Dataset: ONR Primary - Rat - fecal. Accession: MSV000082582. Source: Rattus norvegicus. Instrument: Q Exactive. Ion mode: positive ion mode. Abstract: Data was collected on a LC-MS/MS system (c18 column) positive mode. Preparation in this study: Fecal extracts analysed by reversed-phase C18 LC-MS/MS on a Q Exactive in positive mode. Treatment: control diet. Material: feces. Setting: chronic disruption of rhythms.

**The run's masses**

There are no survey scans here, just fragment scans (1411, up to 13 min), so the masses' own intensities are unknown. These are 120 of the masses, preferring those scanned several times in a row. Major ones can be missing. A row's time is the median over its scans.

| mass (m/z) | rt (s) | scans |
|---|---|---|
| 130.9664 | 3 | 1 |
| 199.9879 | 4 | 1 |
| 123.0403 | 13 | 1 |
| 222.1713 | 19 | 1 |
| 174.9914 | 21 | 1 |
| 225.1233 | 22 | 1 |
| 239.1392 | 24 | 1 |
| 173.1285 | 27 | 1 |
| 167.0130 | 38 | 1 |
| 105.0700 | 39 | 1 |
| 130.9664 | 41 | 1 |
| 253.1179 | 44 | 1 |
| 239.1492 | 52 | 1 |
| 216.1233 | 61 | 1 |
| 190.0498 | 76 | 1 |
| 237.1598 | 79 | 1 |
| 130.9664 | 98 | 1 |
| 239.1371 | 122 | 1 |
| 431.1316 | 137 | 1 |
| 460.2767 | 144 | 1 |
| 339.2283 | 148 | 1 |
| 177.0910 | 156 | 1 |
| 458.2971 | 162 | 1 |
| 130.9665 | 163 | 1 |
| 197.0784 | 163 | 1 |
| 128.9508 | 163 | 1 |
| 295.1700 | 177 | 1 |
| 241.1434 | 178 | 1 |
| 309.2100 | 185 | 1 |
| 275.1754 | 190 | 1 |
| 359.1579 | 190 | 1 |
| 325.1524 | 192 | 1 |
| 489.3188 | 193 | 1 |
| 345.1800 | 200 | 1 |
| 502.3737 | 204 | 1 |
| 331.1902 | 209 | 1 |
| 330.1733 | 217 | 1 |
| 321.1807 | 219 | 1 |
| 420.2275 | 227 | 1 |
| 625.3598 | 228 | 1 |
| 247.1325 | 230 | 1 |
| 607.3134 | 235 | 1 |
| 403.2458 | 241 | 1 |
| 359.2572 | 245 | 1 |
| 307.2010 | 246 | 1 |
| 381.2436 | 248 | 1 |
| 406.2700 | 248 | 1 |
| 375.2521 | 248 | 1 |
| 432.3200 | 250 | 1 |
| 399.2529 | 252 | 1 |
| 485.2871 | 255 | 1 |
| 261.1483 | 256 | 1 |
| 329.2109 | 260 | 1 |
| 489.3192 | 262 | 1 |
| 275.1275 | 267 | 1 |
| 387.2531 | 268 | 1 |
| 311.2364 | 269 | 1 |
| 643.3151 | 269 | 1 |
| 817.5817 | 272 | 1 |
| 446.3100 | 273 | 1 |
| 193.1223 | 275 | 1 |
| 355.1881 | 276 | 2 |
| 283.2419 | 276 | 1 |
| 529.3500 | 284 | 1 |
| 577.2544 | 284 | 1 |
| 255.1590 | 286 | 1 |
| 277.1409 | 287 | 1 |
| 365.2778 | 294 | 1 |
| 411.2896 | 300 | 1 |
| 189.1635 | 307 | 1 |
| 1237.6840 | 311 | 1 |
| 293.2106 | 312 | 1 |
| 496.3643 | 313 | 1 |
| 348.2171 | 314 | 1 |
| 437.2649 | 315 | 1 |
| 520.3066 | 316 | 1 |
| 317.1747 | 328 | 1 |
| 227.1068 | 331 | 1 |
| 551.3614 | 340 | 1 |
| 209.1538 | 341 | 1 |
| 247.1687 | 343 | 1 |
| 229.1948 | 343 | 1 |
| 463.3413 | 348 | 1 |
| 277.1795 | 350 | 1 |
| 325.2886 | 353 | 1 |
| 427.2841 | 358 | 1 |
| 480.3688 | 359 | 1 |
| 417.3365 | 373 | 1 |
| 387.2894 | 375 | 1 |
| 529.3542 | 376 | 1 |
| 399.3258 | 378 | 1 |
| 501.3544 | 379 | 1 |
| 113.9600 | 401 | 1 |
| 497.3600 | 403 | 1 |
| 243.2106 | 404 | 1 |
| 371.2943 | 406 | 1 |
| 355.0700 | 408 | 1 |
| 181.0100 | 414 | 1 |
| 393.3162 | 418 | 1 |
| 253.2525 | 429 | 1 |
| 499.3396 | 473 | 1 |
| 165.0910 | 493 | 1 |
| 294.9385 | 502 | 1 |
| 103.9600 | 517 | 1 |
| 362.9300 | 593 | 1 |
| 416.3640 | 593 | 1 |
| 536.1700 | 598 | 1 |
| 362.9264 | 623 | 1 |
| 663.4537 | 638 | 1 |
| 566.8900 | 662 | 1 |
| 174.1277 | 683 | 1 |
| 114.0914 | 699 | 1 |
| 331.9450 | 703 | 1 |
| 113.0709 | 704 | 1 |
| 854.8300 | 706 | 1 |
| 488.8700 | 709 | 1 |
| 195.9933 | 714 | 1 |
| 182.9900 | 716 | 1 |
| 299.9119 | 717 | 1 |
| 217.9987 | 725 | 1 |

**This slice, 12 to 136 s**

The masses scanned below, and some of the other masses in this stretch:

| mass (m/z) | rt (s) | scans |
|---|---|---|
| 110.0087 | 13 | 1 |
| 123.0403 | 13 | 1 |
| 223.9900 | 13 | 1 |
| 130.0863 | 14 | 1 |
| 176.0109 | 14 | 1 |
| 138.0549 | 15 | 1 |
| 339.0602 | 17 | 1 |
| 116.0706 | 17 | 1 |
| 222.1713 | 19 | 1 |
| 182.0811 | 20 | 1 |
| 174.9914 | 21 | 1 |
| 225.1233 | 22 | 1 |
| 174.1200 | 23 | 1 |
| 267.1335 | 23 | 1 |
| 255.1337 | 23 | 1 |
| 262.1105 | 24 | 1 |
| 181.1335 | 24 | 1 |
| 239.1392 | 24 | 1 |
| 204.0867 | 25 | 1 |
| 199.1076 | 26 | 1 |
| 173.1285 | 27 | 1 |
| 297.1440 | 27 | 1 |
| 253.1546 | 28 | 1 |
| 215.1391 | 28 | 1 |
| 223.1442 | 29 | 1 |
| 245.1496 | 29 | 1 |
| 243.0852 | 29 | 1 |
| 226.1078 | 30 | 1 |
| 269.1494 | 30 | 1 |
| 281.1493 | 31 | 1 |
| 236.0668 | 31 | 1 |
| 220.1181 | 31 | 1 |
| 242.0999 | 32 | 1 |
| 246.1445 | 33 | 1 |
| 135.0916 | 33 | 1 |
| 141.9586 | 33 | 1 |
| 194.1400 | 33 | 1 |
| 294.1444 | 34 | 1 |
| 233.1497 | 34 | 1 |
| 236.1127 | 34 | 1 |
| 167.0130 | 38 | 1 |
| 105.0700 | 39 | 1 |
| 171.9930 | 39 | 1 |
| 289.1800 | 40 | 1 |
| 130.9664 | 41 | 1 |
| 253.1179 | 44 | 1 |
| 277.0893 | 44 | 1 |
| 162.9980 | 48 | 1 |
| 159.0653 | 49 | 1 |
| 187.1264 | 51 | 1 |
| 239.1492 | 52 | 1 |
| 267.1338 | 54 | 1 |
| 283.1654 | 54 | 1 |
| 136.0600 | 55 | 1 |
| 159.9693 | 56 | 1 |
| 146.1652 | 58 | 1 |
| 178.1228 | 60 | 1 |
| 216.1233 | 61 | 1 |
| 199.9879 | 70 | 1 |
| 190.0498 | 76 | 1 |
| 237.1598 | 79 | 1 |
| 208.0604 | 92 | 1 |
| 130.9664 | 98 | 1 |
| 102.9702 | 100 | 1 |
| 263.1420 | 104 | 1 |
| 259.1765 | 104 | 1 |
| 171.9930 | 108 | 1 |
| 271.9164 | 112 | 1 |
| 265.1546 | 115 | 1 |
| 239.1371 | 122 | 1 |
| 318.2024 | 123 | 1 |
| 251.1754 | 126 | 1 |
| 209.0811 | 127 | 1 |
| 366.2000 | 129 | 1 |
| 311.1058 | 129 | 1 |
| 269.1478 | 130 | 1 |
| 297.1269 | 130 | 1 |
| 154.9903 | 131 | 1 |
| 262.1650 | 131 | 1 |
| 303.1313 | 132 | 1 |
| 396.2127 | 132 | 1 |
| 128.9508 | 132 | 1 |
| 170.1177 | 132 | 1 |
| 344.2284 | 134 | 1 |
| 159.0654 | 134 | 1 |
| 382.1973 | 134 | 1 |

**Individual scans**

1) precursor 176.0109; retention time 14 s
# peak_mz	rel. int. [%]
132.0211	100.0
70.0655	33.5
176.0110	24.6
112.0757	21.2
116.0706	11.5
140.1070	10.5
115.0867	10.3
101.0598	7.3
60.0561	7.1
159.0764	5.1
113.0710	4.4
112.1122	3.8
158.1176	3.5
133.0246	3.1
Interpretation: Best ion formula, uncertain: C7H7KNO2+. Another ion of the same compound would help confirm this. (p = 0.57).
Peak formulas, by exact mass:
  m/z 176.0110 C7H7KNO2+ precursor
  m/z 132.0211 C6H7KN+

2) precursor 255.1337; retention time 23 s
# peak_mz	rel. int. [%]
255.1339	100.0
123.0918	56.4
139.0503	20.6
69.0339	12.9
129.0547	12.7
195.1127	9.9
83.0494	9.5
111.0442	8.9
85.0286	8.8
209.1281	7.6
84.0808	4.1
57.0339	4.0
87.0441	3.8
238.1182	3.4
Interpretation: Ion C12H19N2O4+, likely [M+H]+ of C12H18N2O4; structure open. (p = 0.80).
Peak formulas, by exact mass:
  m/z 255.1339 C12H19N2O4+ precursor
  m/z 209.1281 C11H17N2O2+
  m/z 195.1127 C10H15N2O2+
  m/z 139.0503 C6H7N2O2+
  m/z 129.0547 C6H9O3+
  m/z 123.0918 C7H11N2+
  m/z 111.0442 C6H7O2+
  m/z 87.0441 C4H7O2+
  m/z 85.0286 C4H5O2+
  m/z 84.0808 C5H10N+
  m/z 83.0494 C5H7O+
  m/z 69.0339 C4H5O+
  m/z 57.0339 C3H5O+

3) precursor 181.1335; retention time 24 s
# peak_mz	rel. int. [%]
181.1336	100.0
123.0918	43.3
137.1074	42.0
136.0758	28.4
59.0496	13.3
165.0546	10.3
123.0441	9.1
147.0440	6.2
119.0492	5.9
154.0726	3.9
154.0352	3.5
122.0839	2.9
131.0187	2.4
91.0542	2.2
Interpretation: The ion is C10H17N2O+. (p = 0.99).
Peak formulas, by exact mass:
  m/z 181.1336 C10H17N2O+ precursor
  m/z 137.1074 C8H13N2+
  m/z 136.0758 C8H10NO+
  m/z 123.0918 C7H11N2+
  m/z 91.0542 C7H7+
  m/z 59.0496 C3H7O+

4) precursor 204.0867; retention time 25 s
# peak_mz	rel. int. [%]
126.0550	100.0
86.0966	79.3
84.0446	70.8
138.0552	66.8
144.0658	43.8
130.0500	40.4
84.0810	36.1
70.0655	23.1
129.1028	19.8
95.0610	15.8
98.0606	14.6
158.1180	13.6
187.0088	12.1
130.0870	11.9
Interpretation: The ion is C8H14NO5+. (p = 1.00).
Peak formulas, by exact mass:
  m/z 144.0658 C6H10NO3+
  m/z 138.0552 C7H8NO2+
  m/z 130.0870 C6H12NO2+
  m/z 130.0500 C5H8NO3+
  m/z 126.0550 C6H8NO2+
  m/z 98.0606 C5H8NO+
  m/z 86.0966 C5H12N+
  m/z 84.0810 C5H10N+
  m/z 84.0446 C4H6NO+
  m/z 70.0655 C4H8N+

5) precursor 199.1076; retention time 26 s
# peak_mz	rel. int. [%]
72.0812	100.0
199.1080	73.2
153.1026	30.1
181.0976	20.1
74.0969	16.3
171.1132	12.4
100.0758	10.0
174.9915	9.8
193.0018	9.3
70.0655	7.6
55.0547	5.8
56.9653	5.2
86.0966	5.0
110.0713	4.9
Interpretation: The ion is C9H15N2O3+. (p = 0.99).
Chance of each structure:
  1-[(2S)-2-amino-3-methylbutanoyl]pyrrolidine-2,5-dione, CC(C)C(N)C(=O)N1C(=O)CCC1=O as [M+H]+ (0.10)
  2-[(2-acetamidoacetyl)amino]-3-methylbutanoic acid, CC(=O)NCC(=O)NC(C(=O)O)C(C)C as [M+H-H2O]+ (0.03)
  CC(=O)C1NC(=O)C(C(C)C)NC1=O as [M+H]+ (in silico) (0.03)
  none of these (0.84)
Peak formulas, by exact mass:
  m/z 199.1080 C9H15N2O3+ precursor
  m/z 181.0976 C9H13N2O2+
  m/z 171.1132 C8H15N2O2+
  m/z 153.1026 C8H13N2O+
  m/z 100.0758 C5H10NO+
  m/z 86.0966 C5H12N+
  m/z 74.0969 C4H12N+
  m/z 72.0812 C4H10N+
  m/z 70.0655 C4H8N+
  m/z 55.0547 C4H7+

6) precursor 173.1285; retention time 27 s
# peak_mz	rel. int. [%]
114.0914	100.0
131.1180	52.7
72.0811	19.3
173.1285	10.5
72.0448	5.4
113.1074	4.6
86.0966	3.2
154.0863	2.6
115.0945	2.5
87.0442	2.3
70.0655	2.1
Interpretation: [M+H]+ of N-(4-acetamidobutyl)acetamide (C8H16N2O2); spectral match. CC(=O)NCCCCNC(C)=O Regioisomers cannot be ruled out by MS2. Belongs to Organic acids and derivatives > Carboxylic acids and derivatives.
Peak formulas, by exact mass:
  m/z 173.1285 C8H17N2O2+ precursor
  m/z 131.1180 C6H15N2O+
  m/z 114.0914 C6H12NO+ (*CCCCNC(C)=O)
  m/z 113.1074 C6H13N2+
  m/z 86.0966 C5H12N+
  m/z 72.0811 C4H10N+
  m/z 72.0448 C3H6NO+
  m/z 70.0655 C4H8N+

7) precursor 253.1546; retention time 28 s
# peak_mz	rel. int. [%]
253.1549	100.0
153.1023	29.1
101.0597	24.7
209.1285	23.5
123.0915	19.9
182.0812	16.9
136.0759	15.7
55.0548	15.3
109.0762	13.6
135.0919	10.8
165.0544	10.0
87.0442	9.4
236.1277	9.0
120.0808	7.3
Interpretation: Best ion formula, uncertain: C13H21N2O3+. This scan alone may not settle the call. (p = 0.75).
Peak formulas, by exact mass:
  m/z 253.1549 C13H21N2O3+ precursor
  m/z 236.1277 C13H18NO3+
  m/z 209.1285 C11H17N2O2+
  m/z 182.0812 C9H12NO3+
  m/z 165.0544 C9H9O3+
  m/z 153.1023 C8H13N2O+
  m/z 136.0759 C8H10NO+
  m/z 135.0919 C8H11N2+
  m/z 123.0915 C7H11N2+
  m/z 120.0808 C8H10N+
  m/z 109.0762 C6H9N2+
  m/z 101.0597 C5H9O2+
  m/z 87.0442 C4H7O2+
  m/z 55.0548 C4H7+

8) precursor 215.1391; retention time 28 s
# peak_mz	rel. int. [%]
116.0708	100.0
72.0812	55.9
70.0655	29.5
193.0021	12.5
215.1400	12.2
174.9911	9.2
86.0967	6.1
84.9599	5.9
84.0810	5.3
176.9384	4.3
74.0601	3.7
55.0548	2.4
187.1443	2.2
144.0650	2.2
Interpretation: Level 3: C10H18N2O3 | [M+H]+ | Valylproline or isomer | CC(C)C(N)C(=O)N1CCCC1C(=O)O.
Peak formulas, by exact mass:
  m/z 215.1400 C10H19N2O3+ precursor
  m/z 116.0708 C5H10NO2+
  m/z 86.0967 C5H12N+
  m/z 84.0810 C5H10N+
  m/z 74.0601 C3H8NO+
  m/z 72.0812 C4H10N+
  m/z 70.0655 C4H8N+
  m/z 55.0548 C4H7+

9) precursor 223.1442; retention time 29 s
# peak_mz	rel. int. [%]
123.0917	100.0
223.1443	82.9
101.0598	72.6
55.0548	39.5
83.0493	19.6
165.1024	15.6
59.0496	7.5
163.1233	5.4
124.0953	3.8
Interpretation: Best ion formula, uncertain: C12H19N2O2+. (p = 0.84).
Peak formulas, by exact mass:
  m/z 223.1443 C12H19N2O2+ precursor
  m/z 165.1024 C9H13N2O+
  m/z 163.1233 C10H15N2+
  m/z 123.0917 C7H11N2+
  m/z 101.0598 C5H9O2+
  m/z 83.0493 C5H7O+
  m/z 59.0496 C3H7O+
  m/z 55.0548 C4H7+

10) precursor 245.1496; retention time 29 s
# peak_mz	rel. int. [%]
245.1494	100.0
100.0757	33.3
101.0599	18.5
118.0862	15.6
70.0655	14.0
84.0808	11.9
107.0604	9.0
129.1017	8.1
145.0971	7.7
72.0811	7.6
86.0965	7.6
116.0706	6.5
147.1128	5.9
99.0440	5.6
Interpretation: The ion is C11H21N2O4+. (p = 0.99). Class: Carboxylic acids and derivatives.
Peak formulas, by exact mass:
  m/z 245.1494 C11H21N2O4+ precursor
  m/z 147.1128 C6H15N2O2+
  m/z 145.0971 C6H13N2O2+
  m/z 129.1017 C6H13N2O+
  m/z 118.0862 C5H12NO2+
  m/z 116.0706 C5H10NO2+
  m/z 107.0604 C6H7N2+
  m/z 101.0599 C5H9O2+
  m/z 100.0757 C5H10NO+
  m/z 99.0440 C5H7O2+
  m/z 86.0965 C5H12N+
  m/z 84.0808 C5H10N+
  m/z 72.0811 C4H10N+
  m/z 70.0655 C4H8N+

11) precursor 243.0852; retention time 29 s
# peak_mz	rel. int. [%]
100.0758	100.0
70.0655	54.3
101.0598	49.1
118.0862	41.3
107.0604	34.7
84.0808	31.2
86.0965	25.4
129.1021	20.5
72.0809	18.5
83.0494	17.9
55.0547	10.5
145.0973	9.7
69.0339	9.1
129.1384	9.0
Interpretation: Small ions: 107.0604 C6H7N2+, 101.0598 C5H9O2+, 100.0758 C5H10NO+, 84.0808 C5H10N+, 83.0494 C5H7O+, 72.0809 C4H10N+, 70.0655 C4H8N+, 69.0339 C4H5O+, 55.0547 C4H7+. Commonly read as 84.0808 (lysine or pipecolate immonium), 70.0655 (proline immonium), though other structures fit.

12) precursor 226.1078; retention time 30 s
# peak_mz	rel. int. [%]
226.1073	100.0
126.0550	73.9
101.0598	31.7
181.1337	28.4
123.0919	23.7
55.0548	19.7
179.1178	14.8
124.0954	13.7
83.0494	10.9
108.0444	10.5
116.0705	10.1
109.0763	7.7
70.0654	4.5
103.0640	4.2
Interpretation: Ion C11H16NO4+, likely [M+H]+ of C11H15NO4; structure open. (p = 0.76).
Chance of each structure for C11H15NO4 [M+H]+:
  5-(3-hydroxy-2-methyl-4-oxo-1-pyridinyl)pentanoic acid, Cc1c(O)c(=O)ccn1CCCCC(=O)O (0.24)
  none of these (0.76)
Peak formulas, by exact mass:
  m/z 226.1073 C11H16NO4+ precursor
  m/z 126.0550 C6H8NO2+
  m/z 116.0705 C5H10NO2+
  m/z 108.0444 C6H6NO+
  m/z 101.0598 C5H9O2+
  m/z 83.0494 C5H7O+
  m/z 70.0654 C4H8N+
  m/z 55.0548 C4H7+

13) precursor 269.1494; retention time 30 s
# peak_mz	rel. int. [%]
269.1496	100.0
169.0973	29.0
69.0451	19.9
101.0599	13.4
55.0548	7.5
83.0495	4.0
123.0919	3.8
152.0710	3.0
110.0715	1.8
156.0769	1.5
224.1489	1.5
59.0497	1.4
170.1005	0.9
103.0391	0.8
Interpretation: The ion is C13H21N2O4+. Another ion of the same compound would help confirm this. (p = 0.90).
Peak formulas, by exact mass:
  m/z 269.1496 C13H21N2O4+ precursor
  m/z 169.0973 C8H13N2O2+
  m/z 152.0710 C8H10NO2+
  m/z 123.0919 C7H11N2+
  m/z 101.0599 C5H9O2+
  m/z 83.0495 C5H7O+
  m/z 69.0451 C3H5N2+
  m/z 59.0497 C3H7O+
  m/z 55.0548 C4H7+

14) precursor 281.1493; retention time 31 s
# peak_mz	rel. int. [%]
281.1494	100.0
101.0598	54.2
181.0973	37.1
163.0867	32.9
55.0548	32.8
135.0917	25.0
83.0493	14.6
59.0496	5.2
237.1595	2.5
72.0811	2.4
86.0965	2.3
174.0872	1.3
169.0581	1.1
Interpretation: The ion is C14H21N2O4+. Another ion of the same compound would help confirm this. (p = 0.94).
Peak formulas, by exact mass:
  m/z 281.1494 C14H21N2O4+ precursor
  m/z 237.1595 C13H21N2O2+
  m/z 181.0973 C9H13N2O2+
  m/z 163.0867 C9H11N2O+
  m/z 135.0917 C8H11N2+
  m/z 101.0598 C5H9O2+
  m/z 86.0965 C5H12N+
  m/z 83.0493 C5H7O+
  m/z 72.0811 C4H10N+
  m/z 59.0496 C3H7O+
  m/z 55.0548 C4H7+

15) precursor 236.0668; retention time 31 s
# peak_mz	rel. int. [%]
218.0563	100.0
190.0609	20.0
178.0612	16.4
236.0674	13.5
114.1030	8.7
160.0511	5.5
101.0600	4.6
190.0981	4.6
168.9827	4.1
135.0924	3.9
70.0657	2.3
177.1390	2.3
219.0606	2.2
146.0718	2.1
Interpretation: Ion C10H10N3O4+, likely [M+H]+ of C10H9N3O4; structure open. (p = 0.94).
Peak formulas, by exact mass:
  m/z 236.0674 C10H10N3O4+ precursor
  m/z 218.0563 C10H8N3O3+
  m/z 190.0609 C9H8N3O2+
  m/z 178.0612 C8H8N3O2+
  m/z 160.0511 C8H6N3O+

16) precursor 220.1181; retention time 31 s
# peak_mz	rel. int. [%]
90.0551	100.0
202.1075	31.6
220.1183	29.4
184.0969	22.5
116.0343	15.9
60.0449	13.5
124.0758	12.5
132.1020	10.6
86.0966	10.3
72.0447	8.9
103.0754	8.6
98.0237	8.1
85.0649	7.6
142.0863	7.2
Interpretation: [M+H]+, C9H17NO5, CC(C)(CO)C(O)C(=O)NCCC(=O)O, pantothenic acid [level 2]. Class: Organic oxygen compounds > Organooxygen compounds.
Peak formulas, by exact mass:
  m/z 220.1183 C9H18NO5+ precursor
  m/z 202.1075 C9H16NO4+
  m/z 184.0969 C9H14NO3+
  m/z 142.0863 C7H12NO2+
  m/z 124.0758 C7H10NO+
  m/z 116.0343 C4H6NO3+ (*C(=O)NCCC(=O)O)
  m/z 103.0754 C5H11O2+ (*C(O)C(C)(C)CO)
  m/z 98.0237 C4H4NO2+
  m/z 90.0551 C3H8NO2+
  m/z 86.0966 C5H12N+
  m/z 85.0649 C5H9O+
  m/z 72.0447 C3H6NO+

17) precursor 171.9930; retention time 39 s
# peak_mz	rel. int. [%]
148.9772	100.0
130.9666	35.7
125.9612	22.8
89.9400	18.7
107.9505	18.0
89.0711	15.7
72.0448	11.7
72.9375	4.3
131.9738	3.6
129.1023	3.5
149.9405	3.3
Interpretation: Reads as inorganic or metal-containing ion. (p = 0.80)

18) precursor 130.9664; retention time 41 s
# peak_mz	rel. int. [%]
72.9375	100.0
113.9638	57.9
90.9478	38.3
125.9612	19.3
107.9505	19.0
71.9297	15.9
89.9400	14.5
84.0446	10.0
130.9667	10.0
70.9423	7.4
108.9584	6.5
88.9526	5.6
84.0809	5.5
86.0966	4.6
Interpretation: Reads as inorganic or metal-containing ion. (p = 0.80)

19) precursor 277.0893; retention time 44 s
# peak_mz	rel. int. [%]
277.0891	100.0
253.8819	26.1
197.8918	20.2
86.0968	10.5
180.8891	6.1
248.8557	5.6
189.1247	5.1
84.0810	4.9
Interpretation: Small ions: 86.0968 C5H12N+, 84.0810 C5H10N+. Commonly read as 86.0968 (leucine or isoleucine immonium), 84.0810 (lysine or pipecolate immonium), though other structures fit.

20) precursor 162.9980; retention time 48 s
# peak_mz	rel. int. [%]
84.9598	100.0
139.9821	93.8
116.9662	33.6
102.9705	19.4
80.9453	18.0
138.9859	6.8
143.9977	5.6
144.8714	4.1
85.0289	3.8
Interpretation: Reads as inorganic or metal-containing ion. This scan alone may not settle the call. (p = 0.78)

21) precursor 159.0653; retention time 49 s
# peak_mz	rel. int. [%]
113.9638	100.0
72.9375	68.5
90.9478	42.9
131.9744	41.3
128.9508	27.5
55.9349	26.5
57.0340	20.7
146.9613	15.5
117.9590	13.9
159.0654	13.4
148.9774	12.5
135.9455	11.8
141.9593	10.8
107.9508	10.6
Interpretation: Best ion formula, uncertain: C7H11O4+. The call may need more than this one scan. Some main peaks are unassigned, so the spectrum may be mixed.

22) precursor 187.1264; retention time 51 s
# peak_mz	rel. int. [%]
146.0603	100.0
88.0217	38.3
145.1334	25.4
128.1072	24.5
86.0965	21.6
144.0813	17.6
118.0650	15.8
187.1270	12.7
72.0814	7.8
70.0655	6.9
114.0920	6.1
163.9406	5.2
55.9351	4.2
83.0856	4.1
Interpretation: Best ion formula, uncertain: C9H19N2S+. This scan alone may not settle the call. Some main peaks are unassigned, so the spectrum may be mixed.

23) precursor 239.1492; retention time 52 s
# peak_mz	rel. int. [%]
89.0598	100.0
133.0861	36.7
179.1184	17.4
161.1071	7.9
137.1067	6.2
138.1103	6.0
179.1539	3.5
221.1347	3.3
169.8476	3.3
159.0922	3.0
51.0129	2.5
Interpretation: [M+H]+ of C10H22O6; best candidate, uncertain: pentaethylene glycol, OCCOCCOCCOCCOCCO. (p = 0.66).
Chance of each structure for C10H22O6 [M+H]+:
  pentaethylene glycol, OCCOCCOCCOCCOCCO (0.66)
  none of these (0.34)
Peak formulas, by exact mass:
  m/z 133.0861 C6H13O3+
  m/z 89.0598 C4H9O2+

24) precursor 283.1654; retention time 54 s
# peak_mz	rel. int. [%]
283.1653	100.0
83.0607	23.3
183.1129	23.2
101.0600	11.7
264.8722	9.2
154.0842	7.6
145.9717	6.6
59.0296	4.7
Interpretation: Best ion formula, uncertain: C14H23N2O4+. Another ion of the same compound would help confirm this. (p = 0.72).
Peak formulas, by exact mass:
  m/z 283.1653 C14H23N2O4+ precursor
  m/z 183.1129 C9H15N2O2+
  m/z 101.0600 C5H9O2+
  m/z 83.0607 C4H7N2+

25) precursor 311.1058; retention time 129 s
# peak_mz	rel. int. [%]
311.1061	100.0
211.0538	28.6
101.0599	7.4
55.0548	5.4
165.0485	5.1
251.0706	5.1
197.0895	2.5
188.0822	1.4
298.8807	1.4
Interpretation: Candidate ion formulas, none certain: C14H19N2O4S+ 0.48. Losses from the precursor: C6H10O4 to 165.0485. Small ions: 101.0599 C5H9O2+, 55.0548 C4H7+.

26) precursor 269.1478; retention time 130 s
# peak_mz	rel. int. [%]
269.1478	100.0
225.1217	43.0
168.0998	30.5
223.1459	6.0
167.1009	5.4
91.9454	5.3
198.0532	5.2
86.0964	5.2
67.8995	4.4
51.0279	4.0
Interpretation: Ion C11H22N2NaO4+, likely [M+Na]+ of C11H22N2O4; structure open. (p = 0.76). Class: Carboxylic acids and derivatives.
Peak formulas, by exact mass:
  m/z 269.1478 C11H22N2NaO4+ precursor
  m/z 225.1217 C9H18N2NaO3+
  m/z 168.0998 C7H15NNaO2+
  m/z 86.0964 C5H12N+

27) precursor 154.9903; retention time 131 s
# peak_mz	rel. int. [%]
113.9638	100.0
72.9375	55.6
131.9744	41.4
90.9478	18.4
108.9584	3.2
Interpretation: Reads as inorganic or metal-containing ion. (p = 0.80)

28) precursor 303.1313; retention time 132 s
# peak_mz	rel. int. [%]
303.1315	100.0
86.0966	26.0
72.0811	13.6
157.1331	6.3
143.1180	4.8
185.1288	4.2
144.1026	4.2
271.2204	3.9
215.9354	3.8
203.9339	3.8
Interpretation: Likely Tyrosyl-Valine, CC(C)C(NC(=O)C(N)Cc1ccc(O)cc1)C(=O)O or a close isomer (C14H20N2O4, [M+Na]+). (p = 0.89). Class: Carboxylic acids and derivatives. Another ion of the same compound would help confirm this.
Peak formulas, by exact mass:
  m/z 303.1315 C14H20N2NaO4+ precursor
  m/z 185.1288 C9H17N2O2+
  m/z 157.1331 C8H17N2O+
  m/z 144.1026 C7H14NO2+
  m/z 143.1180 C7H15N2O+
  m/z 86.0966 C5H12N+
  m/z 72.0811 C4H10N+

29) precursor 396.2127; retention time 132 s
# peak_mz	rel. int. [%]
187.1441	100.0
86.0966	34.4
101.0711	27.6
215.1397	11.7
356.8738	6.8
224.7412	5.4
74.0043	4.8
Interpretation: Ion C19H30N3O6+, likely [M+H]+ of C19H29N3O6; structure open. (p = 0.99). Class: Polypeptides.
Chance of each structure for C19H29N3O6 [M+H]+:
  Thr-Ile-Tyr, CCC(C)C(NC(=O)C(N)C(C)O)C(=O)NC(Cc1ccc(O)cc1)C(=O)O (0.07)
  Thr-Leu-Tyr, CC(C)CC(NC(=O)C(N)C(C)O)C(=O)NC(Cc1ccc(O)cc1)C(=O)O (0.04)
  none of these (0.89)
Peak formulas, by exact mass:
  m/z 215.1397 C10H19N2O3+
  m/z 187.1441 C9H19N2O2+
  m/z 101.0711 C4H9N2O+
  m/z 86.0966 C5H12N+

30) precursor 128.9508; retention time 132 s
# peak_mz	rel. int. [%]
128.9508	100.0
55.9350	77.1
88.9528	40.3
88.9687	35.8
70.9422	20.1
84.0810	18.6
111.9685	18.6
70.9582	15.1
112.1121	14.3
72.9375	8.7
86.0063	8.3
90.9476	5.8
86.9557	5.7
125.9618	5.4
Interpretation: Reads as inorganic or metal-containing ion. (p = 0.80)

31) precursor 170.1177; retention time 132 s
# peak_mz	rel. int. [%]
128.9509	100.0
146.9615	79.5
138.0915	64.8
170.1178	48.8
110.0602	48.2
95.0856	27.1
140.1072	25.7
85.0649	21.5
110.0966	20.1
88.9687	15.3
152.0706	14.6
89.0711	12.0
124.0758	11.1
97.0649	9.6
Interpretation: Ion C9H16NO2+, likely [M+H]+ of C9H15NO2; structure open.

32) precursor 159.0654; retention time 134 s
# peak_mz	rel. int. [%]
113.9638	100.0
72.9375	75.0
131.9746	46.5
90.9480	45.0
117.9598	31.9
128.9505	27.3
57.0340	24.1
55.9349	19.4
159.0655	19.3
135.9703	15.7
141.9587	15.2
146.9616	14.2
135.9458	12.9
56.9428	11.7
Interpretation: Best ion formula, uncertain: C7H11O4+. The call may need more than this one scan. Some main peaks are unassigned, so the spectrum may be mixed.

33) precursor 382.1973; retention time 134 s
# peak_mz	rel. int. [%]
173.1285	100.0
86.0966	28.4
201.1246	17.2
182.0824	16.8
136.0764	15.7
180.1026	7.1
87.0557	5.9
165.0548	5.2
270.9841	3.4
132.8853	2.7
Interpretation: Ion C18H28N3O6+, likely [M+H]+ of C18H27N3O6; structure open. (p = 1.00). Class: Polypeptides.
Chance of each structure for C18H27N3O6 [M+H]+:
  Ser-Ile-Tyr, CCC(C)C(NC(=O)C(N)CO)C(=O)NC(Cc1ccc(O)cc1)C(=O)O (0.07)
  Ser-Leu-Tyr, CC(C)CC(NC(=O)C(N)CO)C(=O)NC(Cc1ccc(O)cc1)C(=O)O (0.06)
  none of these (0.87)
Peak formulas, by exact mass:
  m/z 201.1246 C9H17N2O3+
  m/z 180.1026 C10H14NO2+
  m/z 173.1285 C8H17N2O2+
  m/z 165.0548 C9H9O3+
  m/z 136.0764 C8H10NO+
  m/z 87.0557 C3H7N2O+
  m/z 86.0966 C5H12N+

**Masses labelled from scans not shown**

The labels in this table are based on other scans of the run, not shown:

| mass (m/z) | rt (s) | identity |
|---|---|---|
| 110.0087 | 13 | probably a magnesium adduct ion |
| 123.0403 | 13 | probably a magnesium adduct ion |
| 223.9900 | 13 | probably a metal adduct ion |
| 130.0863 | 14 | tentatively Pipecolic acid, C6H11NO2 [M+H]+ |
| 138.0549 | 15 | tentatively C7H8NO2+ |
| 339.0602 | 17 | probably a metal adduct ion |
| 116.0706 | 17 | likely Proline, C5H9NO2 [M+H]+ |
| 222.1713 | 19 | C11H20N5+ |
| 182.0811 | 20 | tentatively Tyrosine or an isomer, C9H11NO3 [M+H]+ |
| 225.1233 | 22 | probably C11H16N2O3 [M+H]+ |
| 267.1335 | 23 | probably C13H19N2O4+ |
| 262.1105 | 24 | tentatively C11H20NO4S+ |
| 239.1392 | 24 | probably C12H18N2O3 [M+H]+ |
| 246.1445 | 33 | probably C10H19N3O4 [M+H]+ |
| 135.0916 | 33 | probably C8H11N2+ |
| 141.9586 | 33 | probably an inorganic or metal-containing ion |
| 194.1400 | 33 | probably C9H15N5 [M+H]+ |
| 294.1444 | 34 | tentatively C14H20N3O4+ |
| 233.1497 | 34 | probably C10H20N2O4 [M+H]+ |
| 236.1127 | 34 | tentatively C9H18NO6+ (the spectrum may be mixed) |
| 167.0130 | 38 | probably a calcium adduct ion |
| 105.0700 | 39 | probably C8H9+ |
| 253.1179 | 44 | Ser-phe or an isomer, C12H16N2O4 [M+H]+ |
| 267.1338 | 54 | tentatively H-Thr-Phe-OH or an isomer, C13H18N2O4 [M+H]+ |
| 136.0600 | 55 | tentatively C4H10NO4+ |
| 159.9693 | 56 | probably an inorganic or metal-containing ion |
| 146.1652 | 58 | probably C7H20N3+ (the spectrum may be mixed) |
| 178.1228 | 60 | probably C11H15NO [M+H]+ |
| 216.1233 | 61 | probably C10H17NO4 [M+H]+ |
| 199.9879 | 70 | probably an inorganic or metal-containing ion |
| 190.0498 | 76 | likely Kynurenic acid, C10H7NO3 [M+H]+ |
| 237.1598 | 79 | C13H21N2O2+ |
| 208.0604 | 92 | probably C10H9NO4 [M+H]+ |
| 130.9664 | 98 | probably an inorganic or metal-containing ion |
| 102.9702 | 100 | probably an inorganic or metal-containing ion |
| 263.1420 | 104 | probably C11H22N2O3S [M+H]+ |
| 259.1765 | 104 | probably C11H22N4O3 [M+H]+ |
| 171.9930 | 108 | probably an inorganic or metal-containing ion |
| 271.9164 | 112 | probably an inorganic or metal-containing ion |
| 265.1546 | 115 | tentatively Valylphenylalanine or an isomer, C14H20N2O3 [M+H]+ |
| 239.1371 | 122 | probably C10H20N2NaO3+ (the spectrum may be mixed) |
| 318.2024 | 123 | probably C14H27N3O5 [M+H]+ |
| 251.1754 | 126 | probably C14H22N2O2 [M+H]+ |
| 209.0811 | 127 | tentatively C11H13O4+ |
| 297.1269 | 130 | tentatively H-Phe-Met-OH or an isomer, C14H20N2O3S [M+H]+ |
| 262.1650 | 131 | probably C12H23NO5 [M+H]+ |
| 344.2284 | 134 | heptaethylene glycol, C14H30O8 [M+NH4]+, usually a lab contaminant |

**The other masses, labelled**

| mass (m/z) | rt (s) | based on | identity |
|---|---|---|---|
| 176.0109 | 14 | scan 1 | tentatively C7H7KNO2+ |
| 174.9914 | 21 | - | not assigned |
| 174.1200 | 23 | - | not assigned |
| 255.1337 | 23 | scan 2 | probably C12H18N2O4 [M+H]+ |
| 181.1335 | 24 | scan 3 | C10H17N2O+ |
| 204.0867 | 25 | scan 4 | C8H14NO5+ |
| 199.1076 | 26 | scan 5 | C9H15N2O3+ |
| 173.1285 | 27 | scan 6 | putatively N-(4-acetamidobutyl)acetamide, C8H16N2O2 [M+H]+ |
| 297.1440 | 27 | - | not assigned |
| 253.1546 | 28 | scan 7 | tentatively C13H21N2O3+ |
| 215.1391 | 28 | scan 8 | tentatively Valylproline or an isomer, C10H18N2O3 [M+H]+ |
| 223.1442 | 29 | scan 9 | tentatively C12H19N2O2+ |
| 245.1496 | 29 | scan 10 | C11H21N2O4+ |
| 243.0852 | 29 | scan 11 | not assigned |
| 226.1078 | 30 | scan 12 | probably C11H15NO4 [M+H]+ |
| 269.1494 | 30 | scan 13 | probably C13H21N2O4+ |
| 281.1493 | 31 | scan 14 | probably C14H21N2O4+ |
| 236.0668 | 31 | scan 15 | probably C10H9N3O4 [M+H]+ |
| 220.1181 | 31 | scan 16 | putatively pantothenic acid, C9H17NO5 [M+H]+ |
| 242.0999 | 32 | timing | probably [M+Na]+ of the molecule that gives 220.1181 (putatively pantothenic acid) |
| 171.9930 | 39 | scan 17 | probably an inorganic or metal-containing ion |
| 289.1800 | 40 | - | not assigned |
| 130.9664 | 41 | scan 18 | probably an inorganic or metal-containing ion |
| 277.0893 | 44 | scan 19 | not assigned |
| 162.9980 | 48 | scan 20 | probably an inorganic or metal-containing ion |
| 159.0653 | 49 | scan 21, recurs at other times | tentatively C7H11O4+ (the spectrum may be mixed) (perhaps background, or a peak's tail) |
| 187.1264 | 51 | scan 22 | tentatively C9H19N2S+ (the spectrum may be mixed) |
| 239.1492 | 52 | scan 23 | tentatively pentaethylene glycol, C10H22O6 [M+H]+, usually a lab contaminant |
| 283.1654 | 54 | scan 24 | tentatively C14H23N2O4+ |
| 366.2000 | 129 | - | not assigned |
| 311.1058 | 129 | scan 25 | not assigned |
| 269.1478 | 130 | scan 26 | probably C11H22N2O4 [M+Na]+ |
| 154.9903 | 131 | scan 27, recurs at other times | probably an inorganic or metal-containing ion (perhaps background, or a peak's tail) |
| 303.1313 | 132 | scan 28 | likely Tyrosyl-Valine or an isomer, C14H20N2O4 [M+Na]+ |
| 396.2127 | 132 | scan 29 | probably C19H29N3O6 [M+H]+ |
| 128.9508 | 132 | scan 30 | probably an inorganic or metal-containing ion |
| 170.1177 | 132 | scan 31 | probably C9H15NO2 [M+H]+ |
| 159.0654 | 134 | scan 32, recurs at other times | tentatively C7H11O4+ (the spectrum may be mixed) (perhaps background, or a peak's tail) |
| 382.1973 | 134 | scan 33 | probably C18H27N3O6 [M+H]+ |

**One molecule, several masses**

- At 31 s, 2 masses probably come from one molecule, putatively pantothenic acid (C9H17NO5): 220.1181 [M+H]+ and 242.0999 [M+Na]+.